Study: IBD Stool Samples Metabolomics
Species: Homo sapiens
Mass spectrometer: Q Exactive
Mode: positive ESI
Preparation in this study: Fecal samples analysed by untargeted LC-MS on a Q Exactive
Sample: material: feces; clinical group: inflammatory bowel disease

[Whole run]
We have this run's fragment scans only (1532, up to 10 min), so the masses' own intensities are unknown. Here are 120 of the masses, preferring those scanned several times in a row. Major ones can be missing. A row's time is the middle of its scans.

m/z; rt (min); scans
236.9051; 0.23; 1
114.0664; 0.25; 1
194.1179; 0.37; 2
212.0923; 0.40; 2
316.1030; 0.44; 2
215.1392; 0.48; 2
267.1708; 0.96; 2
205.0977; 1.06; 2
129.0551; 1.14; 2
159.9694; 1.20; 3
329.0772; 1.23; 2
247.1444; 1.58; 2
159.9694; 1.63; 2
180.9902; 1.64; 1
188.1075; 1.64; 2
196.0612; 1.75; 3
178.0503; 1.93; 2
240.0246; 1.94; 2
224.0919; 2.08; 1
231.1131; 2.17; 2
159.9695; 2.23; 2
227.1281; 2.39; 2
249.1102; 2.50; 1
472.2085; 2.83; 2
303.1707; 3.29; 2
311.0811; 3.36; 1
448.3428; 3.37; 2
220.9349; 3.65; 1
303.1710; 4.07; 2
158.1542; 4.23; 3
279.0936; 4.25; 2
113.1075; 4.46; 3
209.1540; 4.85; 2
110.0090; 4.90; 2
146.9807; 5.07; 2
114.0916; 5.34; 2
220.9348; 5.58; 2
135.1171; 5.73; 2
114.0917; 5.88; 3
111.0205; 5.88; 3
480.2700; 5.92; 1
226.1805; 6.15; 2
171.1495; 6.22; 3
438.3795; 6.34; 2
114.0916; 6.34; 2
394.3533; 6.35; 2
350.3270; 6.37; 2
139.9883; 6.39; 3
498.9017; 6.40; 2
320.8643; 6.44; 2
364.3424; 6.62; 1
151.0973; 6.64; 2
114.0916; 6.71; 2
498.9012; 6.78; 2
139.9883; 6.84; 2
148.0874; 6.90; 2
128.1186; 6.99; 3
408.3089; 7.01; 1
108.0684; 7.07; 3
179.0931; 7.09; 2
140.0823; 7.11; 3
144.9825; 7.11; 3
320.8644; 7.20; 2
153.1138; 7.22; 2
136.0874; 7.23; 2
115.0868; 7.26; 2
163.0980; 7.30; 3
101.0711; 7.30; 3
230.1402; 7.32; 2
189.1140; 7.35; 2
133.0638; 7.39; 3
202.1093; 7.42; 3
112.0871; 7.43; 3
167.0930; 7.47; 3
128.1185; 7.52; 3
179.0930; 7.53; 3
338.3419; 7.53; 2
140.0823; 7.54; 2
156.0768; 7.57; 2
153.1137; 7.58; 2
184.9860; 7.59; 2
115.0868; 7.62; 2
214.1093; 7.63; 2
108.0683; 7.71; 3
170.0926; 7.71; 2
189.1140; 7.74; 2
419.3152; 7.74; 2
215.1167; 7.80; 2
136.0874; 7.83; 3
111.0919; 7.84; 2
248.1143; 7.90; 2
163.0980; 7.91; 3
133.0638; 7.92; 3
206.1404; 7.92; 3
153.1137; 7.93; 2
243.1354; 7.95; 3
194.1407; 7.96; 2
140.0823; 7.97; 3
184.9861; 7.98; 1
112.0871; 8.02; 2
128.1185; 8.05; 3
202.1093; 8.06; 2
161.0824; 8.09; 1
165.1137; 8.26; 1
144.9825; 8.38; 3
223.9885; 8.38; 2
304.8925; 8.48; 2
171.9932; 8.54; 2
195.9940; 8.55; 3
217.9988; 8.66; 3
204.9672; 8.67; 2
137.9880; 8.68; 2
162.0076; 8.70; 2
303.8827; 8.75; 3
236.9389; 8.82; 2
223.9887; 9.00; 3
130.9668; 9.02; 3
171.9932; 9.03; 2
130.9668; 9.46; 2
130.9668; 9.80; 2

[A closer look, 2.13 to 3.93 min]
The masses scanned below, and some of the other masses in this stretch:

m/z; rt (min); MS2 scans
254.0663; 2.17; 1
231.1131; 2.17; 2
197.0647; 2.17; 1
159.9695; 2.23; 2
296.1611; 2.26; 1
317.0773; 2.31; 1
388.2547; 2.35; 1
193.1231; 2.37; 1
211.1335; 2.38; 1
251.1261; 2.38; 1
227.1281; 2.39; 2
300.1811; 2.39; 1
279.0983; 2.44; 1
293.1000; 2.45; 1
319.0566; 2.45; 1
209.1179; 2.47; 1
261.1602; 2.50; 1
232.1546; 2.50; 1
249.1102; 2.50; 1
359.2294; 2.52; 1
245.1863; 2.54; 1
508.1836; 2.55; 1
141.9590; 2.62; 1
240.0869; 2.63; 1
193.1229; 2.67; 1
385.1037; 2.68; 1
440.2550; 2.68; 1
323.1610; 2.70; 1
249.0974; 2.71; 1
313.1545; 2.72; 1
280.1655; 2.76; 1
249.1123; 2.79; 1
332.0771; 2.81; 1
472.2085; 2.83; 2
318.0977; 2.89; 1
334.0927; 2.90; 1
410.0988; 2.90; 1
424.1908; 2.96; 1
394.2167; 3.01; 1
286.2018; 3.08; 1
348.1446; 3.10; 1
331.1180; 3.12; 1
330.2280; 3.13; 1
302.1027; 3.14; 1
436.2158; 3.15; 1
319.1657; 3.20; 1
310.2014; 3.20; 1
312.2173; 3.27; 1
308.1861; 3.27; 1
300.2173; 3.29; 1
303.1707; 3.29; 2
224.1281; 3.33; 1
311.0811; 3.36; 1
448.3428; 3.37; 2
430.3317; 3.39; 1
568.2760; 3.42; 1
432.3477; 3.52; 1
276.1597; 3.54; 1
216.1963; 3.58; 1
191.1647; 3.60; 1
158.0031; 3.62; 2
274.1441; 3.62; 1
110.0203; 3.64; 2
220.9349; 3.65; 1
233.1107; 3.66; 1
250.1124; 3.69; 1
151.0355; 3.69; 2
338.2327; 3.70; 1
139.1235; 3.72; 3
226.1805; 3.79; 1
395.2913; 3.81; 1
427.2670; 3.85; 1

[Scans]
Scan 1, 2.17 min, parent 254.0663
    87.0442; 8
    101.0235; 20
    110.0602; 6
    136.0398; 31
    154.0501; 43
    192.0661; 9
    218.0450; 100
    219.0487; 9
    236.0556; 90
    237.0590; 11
Ion C11H12NO6+, likely [M+H]+ of C11H11NO6; structure open.
Peaks:
m/z 236.0556 C11H10NO5+ (loss of H2O)
m/z 218.0450 C11H8NO4+ (loss of 2 H2O)
m/z 192.0661 C10H10NO3+ (loss of CH2O3)
m/z 154.0501 C7H8NO3+
m/z 136.0398 C7H6NO2+
m/z 110.0602 C6H8NO+
m/z 101.0235 C4H5O3+
m/z 87.0442 C4H7O2+
Possible structures for C11H11NO6 [M+H]+ (probability):
5-(3-carboxypropanoylamino)-2-hydroxybenzoic acid, O=C(O)CCC(=O)Nc1ccc(O)c(C(=O)O)c1, p=49%
4-(3-carboxypropanoylamino)-2-hydroxybenzoic acid, O=C(O)CCC(=O)Nc1ccc(C(=O)O)c(O)c1, p=12%
something else, p=39%

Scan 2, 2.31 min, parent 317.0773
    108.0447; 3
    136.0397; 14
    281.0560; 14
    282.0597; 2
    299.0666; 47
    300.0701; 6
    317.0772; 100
Ion C15H13N2O6+, likely [M+H]+ of C15H12N2O6; structure open. Class: Benzene and substituted derivatives.
Peaks:
m/z 317.0772 C15H13N2O6+ precursor
m/z 299.0666 C15H11N2O5+ (loss of H2O)
m/z 281.0560 C15H9N2O4+ (loss of 2 H2O)
m/z 136.0397 C7H6NO2+
m/z 108.0447 C6H6NO+

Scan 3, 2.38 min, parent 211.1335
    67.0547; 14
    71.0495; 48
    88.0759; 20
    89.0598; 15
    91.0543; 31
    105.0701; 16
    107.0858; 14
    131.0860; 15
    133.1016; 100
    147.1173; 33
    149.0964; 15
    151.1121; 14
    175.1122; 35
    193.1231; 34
Ion C12H19O3+, likely [M+H]+ of C12H18O3; structure open.
Peaks:
m/z 193.1231 C12H17O2+ (loss of H2O)
m/z 175.1122 C12H15O+ (loss of 2 H2O)
m/z 151.1121 C10H15O+ (loss of C2H4O2)
m/z 149.0964 C10H13O+ (loss of C2H6O2)
m/z 147.1173 C11H15+ (loss of CH2O2 + H2O)
m/z 133.1016 C10H13+ (loss of C2H6O3)
m/z 131.0860 C10H11+
m/z 107.0858 C8H11+
m/z 105.0701 C8H9+
m/z 91.0543 C7H7+
m/z 71.0495 C4H7O+
m/z 67.0547 C5H7+
Possible structures for C12H18O3 [M+H]+ (probability):
Jasmonic acid, CCC=CCC1C(=O)CCC1CC(=O)O, p=39%
something else, p=61%

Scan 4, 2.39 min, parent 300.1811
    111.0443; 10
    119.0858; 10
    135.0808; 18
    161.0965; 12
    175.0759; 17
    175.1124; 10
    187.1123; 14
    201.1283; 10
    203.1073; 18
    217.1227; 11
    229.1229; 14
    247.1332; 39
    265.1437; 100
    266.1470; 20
Ion C15H26NO5+, likely [M+NH4]+ of C15H22O5; structure open.
Peaks:
m/z 265.1437 C15H21O4+ (loss of H2O + NH3)
m/z 247.1332 C15H19O3+ (loss of 2 H2O + NH3)
m/z 229.1229 C15H17O2+
m/z 217.1227 C14H17O2+
m/z 203.1073 C13H15O2+
m/z 201.1283 C14H17O+
m/z 187.1123 C13H15O+
m/z 175.1124 C12H15O+
m/z 161.0965 C11H13O+
m/z 135.0808 C9H11O+
m/z 119.0858 C9H11+
m/z 111.0443 C6H7O2+

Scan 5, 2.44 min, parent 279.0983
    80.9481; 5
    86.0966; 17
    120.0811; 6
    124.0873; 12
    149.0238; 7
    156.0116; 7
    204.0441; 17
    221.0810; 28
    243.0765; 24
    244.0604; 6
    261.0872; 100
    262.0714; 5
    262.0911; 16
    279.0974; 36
Ion formula C13H15N2O5+; adduct and structure open.
Peaks:
m/z 279.0974 C13H15N2O5+ precursor
m/z 262.0714 C13H12NO5+ (loss of NH3)
m/z 261.0872 C13H13N2O4+ (loss of H2O)
m/z 244.0604 C13H10NO4+ (loss of H2O + NH3)
m/z 243.0765 C13H11N2O3+ (loss of 2 H2O)
m/z 221.0810 C12H13O4+ (loss of CH2N2O)
m/z 149.0238 C8H5O3+
m/z 120.0811 C8H10N+

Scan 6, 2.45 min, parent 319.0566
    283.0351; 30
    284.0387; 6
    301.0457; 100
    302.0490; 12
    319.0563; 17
Ion C14H11N2O7+, likely [M+H]+ of C14H10N2O7; structure open.
Peaks:
m/z 319.0563 C14H11N2O7+ precursor
m/z 301.0457 C14H9N2O6+ (loss of H2O)
Possible structures for C14H10N2O7 [M+H]+ (probability):
O=C(O)c1cc(N=Nc2cc(C(=O)O)c(O)cc2O)ccc1O (in silico), p=6%
O=C(O)c1cc(N=Nc2ccc(O)c(C(=O)O)c2O)ccc1O (in silico), p=3%
Nc1c(O)cc(N=C2C(=O)C=CC=C2C(=O)O)c(O)c1C(=O)O, p=3%
something else, p=88%

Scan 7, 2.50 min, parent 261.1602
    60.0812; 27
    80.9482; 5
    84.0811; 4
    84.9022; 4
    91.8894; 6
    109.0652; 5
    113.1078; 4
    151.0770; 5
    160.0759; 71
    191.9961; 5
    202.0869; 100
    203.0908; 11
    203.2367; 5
Ion formula C15H21N2O2+; adduct and structure open. Class: Carboxylic acids and derivatives.
Peaks:
m/z 202.0869 C12H12NO2+ (loss of C3H9N)
m/z 160.0759 C10H10NO+
m/z 113.1078 C6H13N2+
m/z 109.0652 C7H9O+
m/z 84.0811 C5H10N+
m/z 60.0812 C3H10N+

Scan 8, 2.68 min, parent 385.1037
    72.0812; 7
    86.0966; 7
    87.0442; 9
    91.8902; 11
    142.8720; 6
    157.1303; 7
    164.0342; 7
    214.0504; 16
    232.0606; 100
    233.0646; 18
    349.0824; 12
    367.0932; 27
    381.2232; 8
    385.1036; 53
Ion C19H17N2O7+, likely [M+H]+ of C19H16N2O7; structure open.
Peaks:
m/z 385.1036 C19H17N2O7+ precursor
m/z 367.0932 C19H15N2O6+ (loss of H2O)
m/z 349.0824 C19H13N2O5+ (loss of 2 H2O)
m/z 232.0606 C12H10NO4+
m/z 214.0504 C12H8NO3+
m/z 164.0342 C8H6NO3+
m/z 87.0442 C4H7O2+
Possible structures for C19H16N2O7 [M+H]+ (probability):
COCCN1C(=O)c2ccc(C(=O)Nc3ccc(O)c(C(=O)O)c3)cc2C1=O, p=29%
something else, p=71%

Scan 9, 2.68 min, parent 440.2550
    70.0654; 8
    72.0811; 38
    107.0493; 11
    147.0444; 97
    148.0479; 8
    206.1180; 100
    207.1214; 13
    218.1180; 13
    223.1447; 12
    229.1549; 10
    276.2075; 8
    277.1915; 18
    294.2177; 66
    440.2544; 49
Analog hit: Dicoumaroyl Spermidine | O=C(C=Cc1ccc(O)cc1)NCCCCNCCCNC(=O)C=Cc1ccc(O)cc1 | [M+H]+ | delta +2.0157 | +H2. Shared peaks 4, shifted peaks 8. Ion C25H34N3O4+, neutral C25H33N3O4. The scaffold is a hypothesis.
Peaks:
m/z 440.2544 C25H34N3O4+ precursor
m/z 294.2177 C16H28N3O2+
m/z 277.1915 C16H25N2O2+
m/z 276.2075 C16H26N3O+
m/z 223.1447 C12H19N2O2+
m/z 206.1180 C12H16NO2+
m/z 147.0444 C9H7O2+
m/z 72.0811 C4H10N+

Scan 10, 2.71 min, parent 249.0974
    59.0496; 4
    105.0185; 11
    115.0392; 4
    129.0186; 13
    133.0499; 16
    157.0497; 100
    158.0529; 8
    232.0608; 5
Ion C10H17O7+, likely [M+H]+ of C10H16O7; structure open.
Peaks:
m/z 157.0497 C7H9O4+ (loss of C3H8O3)
m/z 133.0499 C5H9O4+
m/z 129.0186 C5H5O4+
m/z 115.0392 C5H7O3+
m/z 105.0185 C3H5O4+
m/z 59.0496 C3H7O+

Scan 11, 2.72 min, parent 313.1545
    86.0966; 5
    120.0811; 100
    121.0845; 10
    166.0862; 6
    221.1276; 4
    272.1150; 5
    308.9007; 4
Phe-Phe, NC(Cc1ccccc1)C(=O)NC(Cc1ccccc1)C(=O)O or a close isomer (C18H20N2O3, [M+H]+). Class: Carboxylic acids and derivatives.
Peaks:
m/z 166.0862 C9H12NO2+
m/z 120.0811 C8H10N+
m/z 86.0966 C5H12N+

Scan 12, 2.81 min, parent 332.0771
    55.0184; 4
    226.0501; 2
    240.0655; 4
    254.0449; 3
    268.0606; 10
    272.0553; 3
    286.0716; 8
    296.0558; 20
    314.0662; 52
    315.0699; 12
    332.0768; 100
Ion formula C16H14NO7+; adduct and structure open.
Peaks:
m/z 332.0768 C16H14NO7+ precursor
m/z 314.0662 C16H12NO6+ (loss of H2O)
m/z 296.0558 C16H10NO5+ (loss of 2 H2O)
m/z 286.0716 C15H12NO5+ (loss of CH2O2)
m/z 272.0553 C14H10NO5+ (loss of C2H4O2)
m/z 268.0606 C15H10NO4+ (loss of CH2O2 + H2O)
m/z 254.0449 C14H8NO4+ (loss of C2H6O3)
m/z 240.0655 C14H10NO3+ (loss of C2H4O4)
m/z 226.0501 C13H8NO3+
m/z 55.0184 C3H3O+

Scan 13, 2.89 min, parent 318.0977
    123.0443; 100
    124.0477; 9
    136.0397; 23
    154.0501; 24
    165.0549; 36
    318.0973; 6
Ion C16H16NO6+, likely [M+H]+ of C16H15NO6; structure open. Class: Benzene and substituted derivatives.
Peaks:
m/z 318.0973 C16H16NO6+ precursor
m/z 165.0549 C9H9O3+
m/z 154.0501 C7H8NO3+
m/z 136.0397 C7H6NO2+
m/z 123.0443 C7H7O2+

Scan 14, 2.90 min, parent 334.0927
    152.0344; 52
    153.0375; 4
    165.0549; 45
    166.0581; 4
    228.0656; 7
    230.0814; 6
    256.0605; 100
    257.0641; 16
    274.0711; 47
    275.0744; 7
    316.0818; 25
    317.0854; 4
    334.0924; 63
Ion C16H16NO7+, likely [M+H]+ of C16H15NO7; structure open.
Peaks:
m/z 334.0924 C16H16NO7+ precursor
m/z 316.0818 C16H14NO6+ (loss of H2O)
m/z 274.0711 C14H12NO5+ (loss of C2H4O2)
m/z 256.0605 C14H10NO4+ (loss of C2H6O3)
m/z 230.0814 C13H12NO3+
m/z 228.0656 C13H10NO3+
m/z 165.0549 C9H9O3+
m/z 152.0344 C7H6NO3+

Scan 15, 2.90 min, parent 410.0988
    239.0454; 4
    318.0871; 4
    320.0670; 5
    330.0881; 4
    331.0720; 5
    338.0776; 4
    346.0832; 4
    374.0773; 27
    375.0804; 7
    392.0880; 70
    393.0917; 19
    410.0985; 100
Ion C20H16N3O7+, likely [M+H]+ of C20H15N3O7; structure open.
Peaks:
m/z 410.0985 C20H16N3O7+ precursor
m/z 392.0880 C20H14N3O6+ (loss of H2O)
m/z 374.0773 C20H12N3O5+ (loss of 2 H2O)
m/z 346.0832 C19H12N3O4+ (loss of CH2O2 + H2O)
m/z 338.0776 C17H12N3O5+ (loss of C3H4O2)
m/z 331.0720 C19H11N2O4+ (loss of CH5NO3)
m/z 330.0881 C19H12N3O3+ (loss of CH4O4)
m/z 320.0670 C17H10N3O4+ (loss of C3H6O3)
m/z 318.0871 C18H12N3O3+ (loss of C2H4O4)
m/z 239.0454 C13H7N2O3+

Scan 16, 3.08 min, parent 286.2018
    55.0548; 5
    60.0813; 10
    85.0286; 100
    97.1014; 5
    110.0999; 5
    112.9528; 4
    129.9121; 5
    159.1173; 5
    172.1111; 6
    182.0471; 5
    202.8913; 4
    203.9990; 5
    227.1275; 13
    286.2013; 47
Level 3: CAR 8:1 | C15H27NO4 | [M+H]+. The chain is known only by its carbons and double bonds.
Peaks:
m/z 286.2013 C15H28NO4+ precursor
m/z 227.1275 C12H19O4+ (loss of C3H9N)
m/z 159.1173 C12H15+
m/z 97.1014 C7H13+
m/z 85.0286 C4H5O2+
m/z 60.0813 C3H10N+
m/z 55.0548 C4H7+

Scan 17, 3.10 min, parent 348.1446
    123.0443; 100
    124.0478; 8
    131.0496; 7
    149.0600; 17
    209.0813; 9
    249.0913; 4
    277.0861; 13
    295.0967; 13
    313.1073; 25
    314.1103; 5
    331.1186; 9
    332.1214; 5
Ion C18H22NO6+, likely [M+NH4]+ of C18H18O6; structure open. Class: Furanoid lignans.
Peaks:
m/z 331.1186 C18H19O6+ (loss of NH3)
m/z 313.1073 C18H17O5+ (loss of H2O + NH3)
m/z 295.0967 C18H15O4+ (loss of 2 H2O + NH3)
m/z 277.0861 C18H13O3+
m/z 249.0913 C17H13O2+
m/z 209.0813 C11H13O4+
m/z 149.0600 C9H9O2+
m/z 131.0496 C9H7O+
m/z 123.0443 C7H7O2+
Possible structures for C18H18O6 [M+NH4]+ (probability):
3,4-bis[(3,4-dihydroxyphenyl)methyl]oxolan-2-one, O=C1OCC(Cc2ccc(O)c(O)c2)C1Cc1ccc(O)c(O)c1, p=48%
4,4-bis[(3,4-dihydroxyphenyl)methyl]oxolan-2-one, O=C1CC(Cc2ccc(O)c(O)c2)(Cc2ccc(O)c(O)c2)CO1, p=5%
something else, p=47%

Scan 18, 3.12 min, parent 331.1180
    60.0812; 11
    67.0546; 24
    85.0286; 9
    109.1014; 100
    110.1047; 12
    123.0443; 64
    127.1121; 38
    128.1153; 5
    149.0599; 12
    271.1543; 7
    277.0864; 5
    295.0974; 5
Elutes with scan 17, and together they fit one molecule, C18H18O6, as [M+NH4]+ there and [M+H]+ here. The ion is then C18H19O6+.
Peaks:
m/z 295.0974 C18H15O4+ (loss of 2 H2O)
m/z 277.0864 C18H13O3+ (loss of 3 H2O)
m/z 149.0599 C9H9O2+
m/z 123.0443 C7H7O2+
m/z 109.1014 C8H13+
m/z 85.0286 C4H5O2+
m/z 67.0546 C5H7+

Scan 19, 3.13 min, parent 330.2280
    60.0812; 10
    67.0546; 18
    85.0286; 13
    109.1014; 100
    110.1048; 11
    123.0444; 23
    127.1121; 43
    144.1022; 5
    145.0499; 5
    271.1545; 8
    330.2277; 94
Ion formula C17H32NO5+; adduct and structure open.
Peaks:
m/z 330.2277 C17H32NO5+ precursor
m/z 271.1545 C14H23O5+ (loss of C3H9N)
m/z 145.0499 C6H9O4+
m/z 144.1022 C7H14NO2+
m/z 127.1121 C8H15O+
m/z 123.0444 C7H7O2+
m/z 109.1014 C8H13+
m/z 85.0286 C4H5O2+
m/z 67.0546 C5H7+
m/z 60.0812 C3H10N+

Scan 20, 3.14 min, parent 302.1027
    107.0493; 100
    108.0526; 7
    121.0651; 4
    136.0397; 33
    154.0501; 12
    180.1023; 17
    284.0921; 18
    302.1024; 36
Ion C16H16NO5+, likely [M+H]+ of C16H15NO5; structure open. Class: Benzene and substituted derivatives.
Peaks:
m/z 302.1024 C16H16NO5+ precursor
m/z 284.0921 C16H14NO4+ (loss of H2O)
m/z 154.0501 C7H8NO3+
m/z 136.0397 C7H6NO2+
m/z 121.0651 C8H9O+
m/z 107.0493 C7H7O+

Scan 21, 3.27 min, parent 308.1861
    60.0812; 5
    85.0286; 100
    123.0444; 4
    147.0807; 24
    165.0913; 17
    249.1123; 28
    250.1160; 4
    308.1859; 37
Ion formula C17H26NO4+; adduct and structure open.
Peaks:
m/z 308.1859 C17H26NO4+ precursor
m/z 249.1123 C14H17O4+ (loss of C3H9N)
m/z 165.0913 C10H13O2+
m/z 147.0807 C10H11O+
m/z 123.0444 C7H7O2+
m/z 85.0286 C4H5O2+
m/z 60.0812 C3H10N+

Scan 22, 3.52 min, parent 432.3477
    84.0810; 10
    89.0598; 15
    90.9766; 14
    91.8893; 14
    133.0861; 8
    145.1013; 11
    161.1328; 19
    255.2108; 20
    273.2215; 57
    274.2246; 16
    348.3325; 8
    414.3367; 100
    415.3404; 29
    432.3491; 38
Ion C27H46NO3+, likely [M+H]+ of C27H45NO3; structure open. Class: Steroids and steroid derivatives.
Peaks:
m/z 432.3491 C27H46NO3+ precursor
m/z 414.3367 C27H44NO2+ (loss of H2O)
m/z 273.2215 C19H29O+
m/z 255.2108 C19H27+
m/z 161.1328 C12H17+
m/z 145.1013 C11H13+
m/z 84.0810 C5H10N+
Possible structures for C27H45NO3 [M+H]+ (probability):
CC1CNC2(OC3CC4C5CCC6CC(O)CCC6(C)C5CCC4(C)C3C2C)C(O)C1, p=9%
CC1CNC2C(C)C3C(CC4C5CCC6CC(O)CCC6(C)C5CCC43C)OC2(O)C1, p=4%
CC1CNC2(CC1O)OC1CC3C4CCC5CC(O)CCC5(C)C4CCC3(C)C1C2C, p=4%
something else, p=83%

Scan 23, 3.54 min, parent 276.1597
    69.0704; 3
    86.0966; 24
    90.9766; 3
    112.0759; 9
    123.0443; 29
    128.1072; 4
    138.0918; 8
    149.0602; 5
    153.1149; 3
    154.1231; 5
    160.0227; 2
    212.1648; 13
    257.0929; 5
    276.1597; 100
Ion C16H22NO3+, likely [M+H]+ of C16H21NO3; structure open.
Peaks:
m/z 276.1597 C16H22NO3+ precursor
m/z 154.1231 C9H16NO+
m/z 149.0602 C9H9O2+
m/z 138.0918 C8H12NO+
m/z 128.1072 C7H14NO+
m/z 123.0443 C7H7O2+
m/z 112.0759 C6H10NO+
m/z 86.0966 C5H12N+
m/z 69.0704 C5H9+
Possible structures for C16H21NO3 [M+H]+ (probability):
O=C(C=CCCc1ccc(O)c(O)c1)N1CCCCC1 (in silico), p=21%
something else, p=79%

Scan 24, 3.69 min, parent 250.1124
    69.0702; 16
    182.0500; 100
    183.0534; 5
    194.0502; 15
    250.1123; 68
[M+H]+ of C11H15N5S; best candidate, uncertain: N-(3-methylbut-2-enyl)-2-methylsulfanyl-7H-purin-6-amine, CSc1nc(NCC=C(C)C)c2[nH]cnc2n1.
Peaks:
m/z 250.1123 C11H16N5S+ precursor
m/z 194.0502 C7H8N5S+ (loss of C4H8)
m/z 182.0500 C6H8N5S+ (loss of C5H8)
m/z 69.0702 C5H9+
Possible structures for C11H15N5S [M+H]+ (probability):
N-(3-methylbut-2-enyl)-2-methylsulfanyl-7H-purin-6-amine, CSc1nc(NCC=C(C)C)c2[nH]cnc2n1, p=62%
something else, p=38%

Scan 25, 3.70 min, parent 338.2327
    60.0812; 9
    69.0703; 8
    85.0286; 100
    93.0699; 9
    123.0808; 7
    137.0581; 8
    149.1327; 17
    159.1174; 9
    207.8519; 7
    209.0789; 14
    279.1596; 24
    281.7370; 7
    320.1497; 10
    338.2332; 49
acylcarnitine; CAR 12:3; C19H31NO4; [M+H]+. The chain is known only by its carbons and double bonds.
Peaks:
m/z 338.2332 C19H32NO4+ precursor
m/z 279.1596 C16H23O4+ (loss of C3H9N)
m/z 159.1174 C12H15+
m/z 149.1327 C11H17+
m/z 123.0808 C8H11O+
m/z 93.0699 C7H9+
m/z 85.0286 C4H5O2+
m/z 69.0703 C5H9+
m/z 60.0812 C3H10N+

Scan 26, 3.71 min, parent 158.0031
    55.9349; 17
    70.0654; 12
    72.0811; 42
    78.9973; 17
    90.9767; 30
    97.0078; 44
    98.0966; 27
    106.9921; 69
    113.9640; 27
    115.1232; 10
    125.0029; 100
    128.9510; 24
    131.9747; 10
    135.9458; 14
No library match. Formula: undetermined.

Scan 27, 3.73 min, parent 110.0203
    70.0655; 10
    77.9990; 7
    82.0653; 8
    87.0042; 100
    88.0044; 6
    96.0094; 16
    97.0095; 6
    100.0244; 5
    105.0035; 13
Reads as inorganic or metal-containing ion.

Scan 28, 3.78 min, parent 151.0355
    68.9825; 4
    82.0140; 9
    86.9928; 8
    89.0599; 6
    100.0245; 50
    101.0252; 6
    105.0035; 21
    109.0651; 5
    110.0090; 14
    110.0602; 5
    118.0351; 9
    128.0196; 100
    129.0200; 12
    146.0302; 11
Reads as magnesium adduct ion (MgC5H7N2O2+).

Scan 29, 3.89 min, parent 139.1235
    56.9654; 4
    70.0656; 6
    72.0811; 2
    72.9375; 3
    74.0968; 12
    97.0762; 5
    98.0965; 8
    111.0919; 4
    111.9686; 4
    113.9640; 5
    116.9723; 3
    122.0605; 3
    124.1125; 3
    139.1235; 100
Ion formula probably C8H15N2+. This spectrum alone may not be enough to confirm it.
Peaks:
m/z 139.1235 C8H15N2+ precursor
m/z 111.0919 C6H11N2+ (loss of C2H4)
m/z 98.0965 C6H12N+ (loss of C2H3N)
m/z 97.0762 C5H9N2+ (loss of C3H6)
m/z 74.0968 C4H12N+ (loss of C4H3N)
m/z 72.0811 C4H10N+ (loss of C4H5N)
m/z 70.0656 C4H8N+ (loss of C4H7N)

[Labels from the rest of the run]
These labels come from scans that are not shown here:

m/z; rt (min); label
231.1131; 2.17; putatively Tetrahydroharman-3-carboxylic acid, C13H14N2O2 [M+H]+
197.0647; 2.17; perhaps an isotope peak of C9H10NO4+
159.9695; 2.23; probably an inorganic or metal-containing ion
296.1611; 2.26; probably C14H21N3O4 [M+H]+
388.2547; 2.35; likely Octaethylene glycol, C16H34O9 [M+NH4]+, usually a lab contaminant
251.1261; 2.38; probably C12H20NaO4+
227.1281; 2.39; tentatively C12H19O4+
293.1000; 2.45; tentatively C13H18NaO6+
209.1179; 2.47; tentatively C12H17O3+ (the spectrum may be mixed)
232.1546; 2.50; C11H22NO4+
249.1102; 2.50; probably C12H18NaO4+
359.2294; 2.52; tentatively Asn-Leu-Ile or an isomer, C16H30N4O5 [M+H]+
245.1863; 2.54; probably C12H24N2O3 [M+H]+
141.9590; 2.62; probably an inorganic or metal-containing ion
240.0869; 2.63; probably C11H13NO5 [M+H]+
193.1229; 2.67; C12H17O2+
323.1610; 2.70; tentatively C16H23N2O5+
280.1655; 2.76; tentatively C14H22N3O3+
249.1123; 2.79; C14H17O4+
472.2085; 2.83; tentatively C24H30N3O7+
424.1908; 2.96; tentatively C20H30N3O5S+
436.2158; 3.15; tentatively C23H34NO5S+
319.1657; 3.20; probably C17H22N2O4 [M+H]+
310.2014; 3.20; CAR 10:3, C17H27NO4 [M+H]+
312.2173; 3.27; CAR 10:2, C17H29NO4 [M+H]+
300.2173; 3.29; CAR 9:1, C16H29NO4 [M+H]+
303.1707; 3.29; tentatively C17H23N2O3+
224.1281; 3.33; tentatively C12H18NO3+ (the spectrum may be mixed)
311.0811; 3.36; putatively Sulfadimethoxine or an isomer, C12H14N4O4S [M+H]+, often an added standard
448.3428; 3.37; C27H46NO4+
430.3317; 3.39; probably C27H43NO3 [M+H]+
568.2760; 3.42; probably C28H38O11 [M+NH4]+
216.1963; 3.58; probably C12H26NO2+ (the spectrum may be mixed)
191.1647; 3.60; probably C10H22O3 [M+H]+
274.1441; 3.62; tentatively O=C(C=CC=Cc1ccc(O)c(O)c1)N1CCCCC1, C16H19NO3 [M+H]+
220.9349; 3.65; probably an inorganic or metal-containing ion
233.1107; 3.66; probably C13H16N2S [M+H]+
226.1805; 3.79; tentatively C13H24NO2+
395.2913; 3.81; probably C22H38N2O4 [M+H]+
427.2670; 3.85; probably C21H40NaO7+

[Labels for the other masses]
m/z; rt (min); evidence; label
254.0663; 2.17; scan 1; probably C11H11NO6 [M+H]+
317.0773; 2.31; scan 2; probably C15H12N2O6 [M+H]+
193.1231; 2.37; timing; probably [M+H-H2O]+ of the molecule that gives 211.1335 (C12H18O3)
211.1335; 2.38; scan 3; probably C12H18O3 [M+H]+
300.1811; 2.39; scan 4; probably C15H22O5 [M+NH4]+
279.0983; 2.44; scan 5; C13H15N2O5+
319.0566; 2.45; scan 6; probably C14H10N2O7 [M+H]+
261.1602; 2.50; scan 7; C15H21N2O2+
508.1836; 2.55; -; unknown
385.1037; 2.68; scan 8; probably C19H16N2O7 [M+H]+
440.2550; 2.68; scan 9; probably C25H33N3O4 [M+H]+
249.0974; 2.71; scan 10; probably C10H16O7 [M+H]+
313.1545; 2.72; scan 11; Phe-Phe or an isomer, C18H20N2O3 [M+H]+
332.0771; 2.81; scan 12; C16H14NO7+
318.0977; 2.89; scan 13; probably C16H15NO6 [M+H]+
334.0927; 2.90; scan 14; probably C16H15NO7 [M+H]+
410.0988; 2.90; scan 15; probably C20H15N3O7 [M+H]+
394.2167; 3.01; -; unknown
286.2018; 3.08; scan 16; CAR 8:1, C15H27NO4 [M+H]+
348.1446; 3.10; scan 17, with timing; probably [M+NH4]+ of the molecule that gives 331.1180 (C18H18O6)
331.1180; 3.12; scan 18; probably C18H18O6 [M+H]+
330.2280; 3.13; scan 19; C17H32NO5+
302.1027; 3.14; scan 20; probably C16H15NO5 [M+H]+
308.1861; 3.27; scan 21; C17H26NO4+
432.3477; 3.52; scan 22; probably C27H45NO3 [M+H]+
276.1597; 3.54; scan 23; probably C16H21NO3 [M+H]+
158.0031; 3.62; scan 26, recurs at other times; unknown (perhaps background, or a peak's tail)
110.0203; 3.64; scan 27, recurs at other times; probably an inorganic or metal-containing ion (perhaps background, or a peak's tail)
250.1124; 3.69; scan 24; tentatively N-(3-methylbut-2-enyl)-2-methylsulfanyl-7H-purin-6-amine, C11H15N5S [M+H]+
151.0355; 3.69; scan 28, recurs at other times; probably a magnesium adduct ion (perhaps background, or a peak's tail)
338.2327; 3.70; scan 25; CAR 12:3, C19H31NO4 [M+H]+
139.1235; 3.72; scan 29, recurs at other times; tentatively C8H15N2+ (perhaps background, or a peak's tail)

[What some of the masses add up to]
- At 2.38 min, 2 masses probably come from one molecule, C12H18O3: 211.1335 [M+H]+ and 193.1231 [M+H-H2O]+.
- At 3.12 min, 2 masses probably come from one molecule, C18H18O6: 331.1180 [M+H]+ and 348.1446 [M+NH4]+.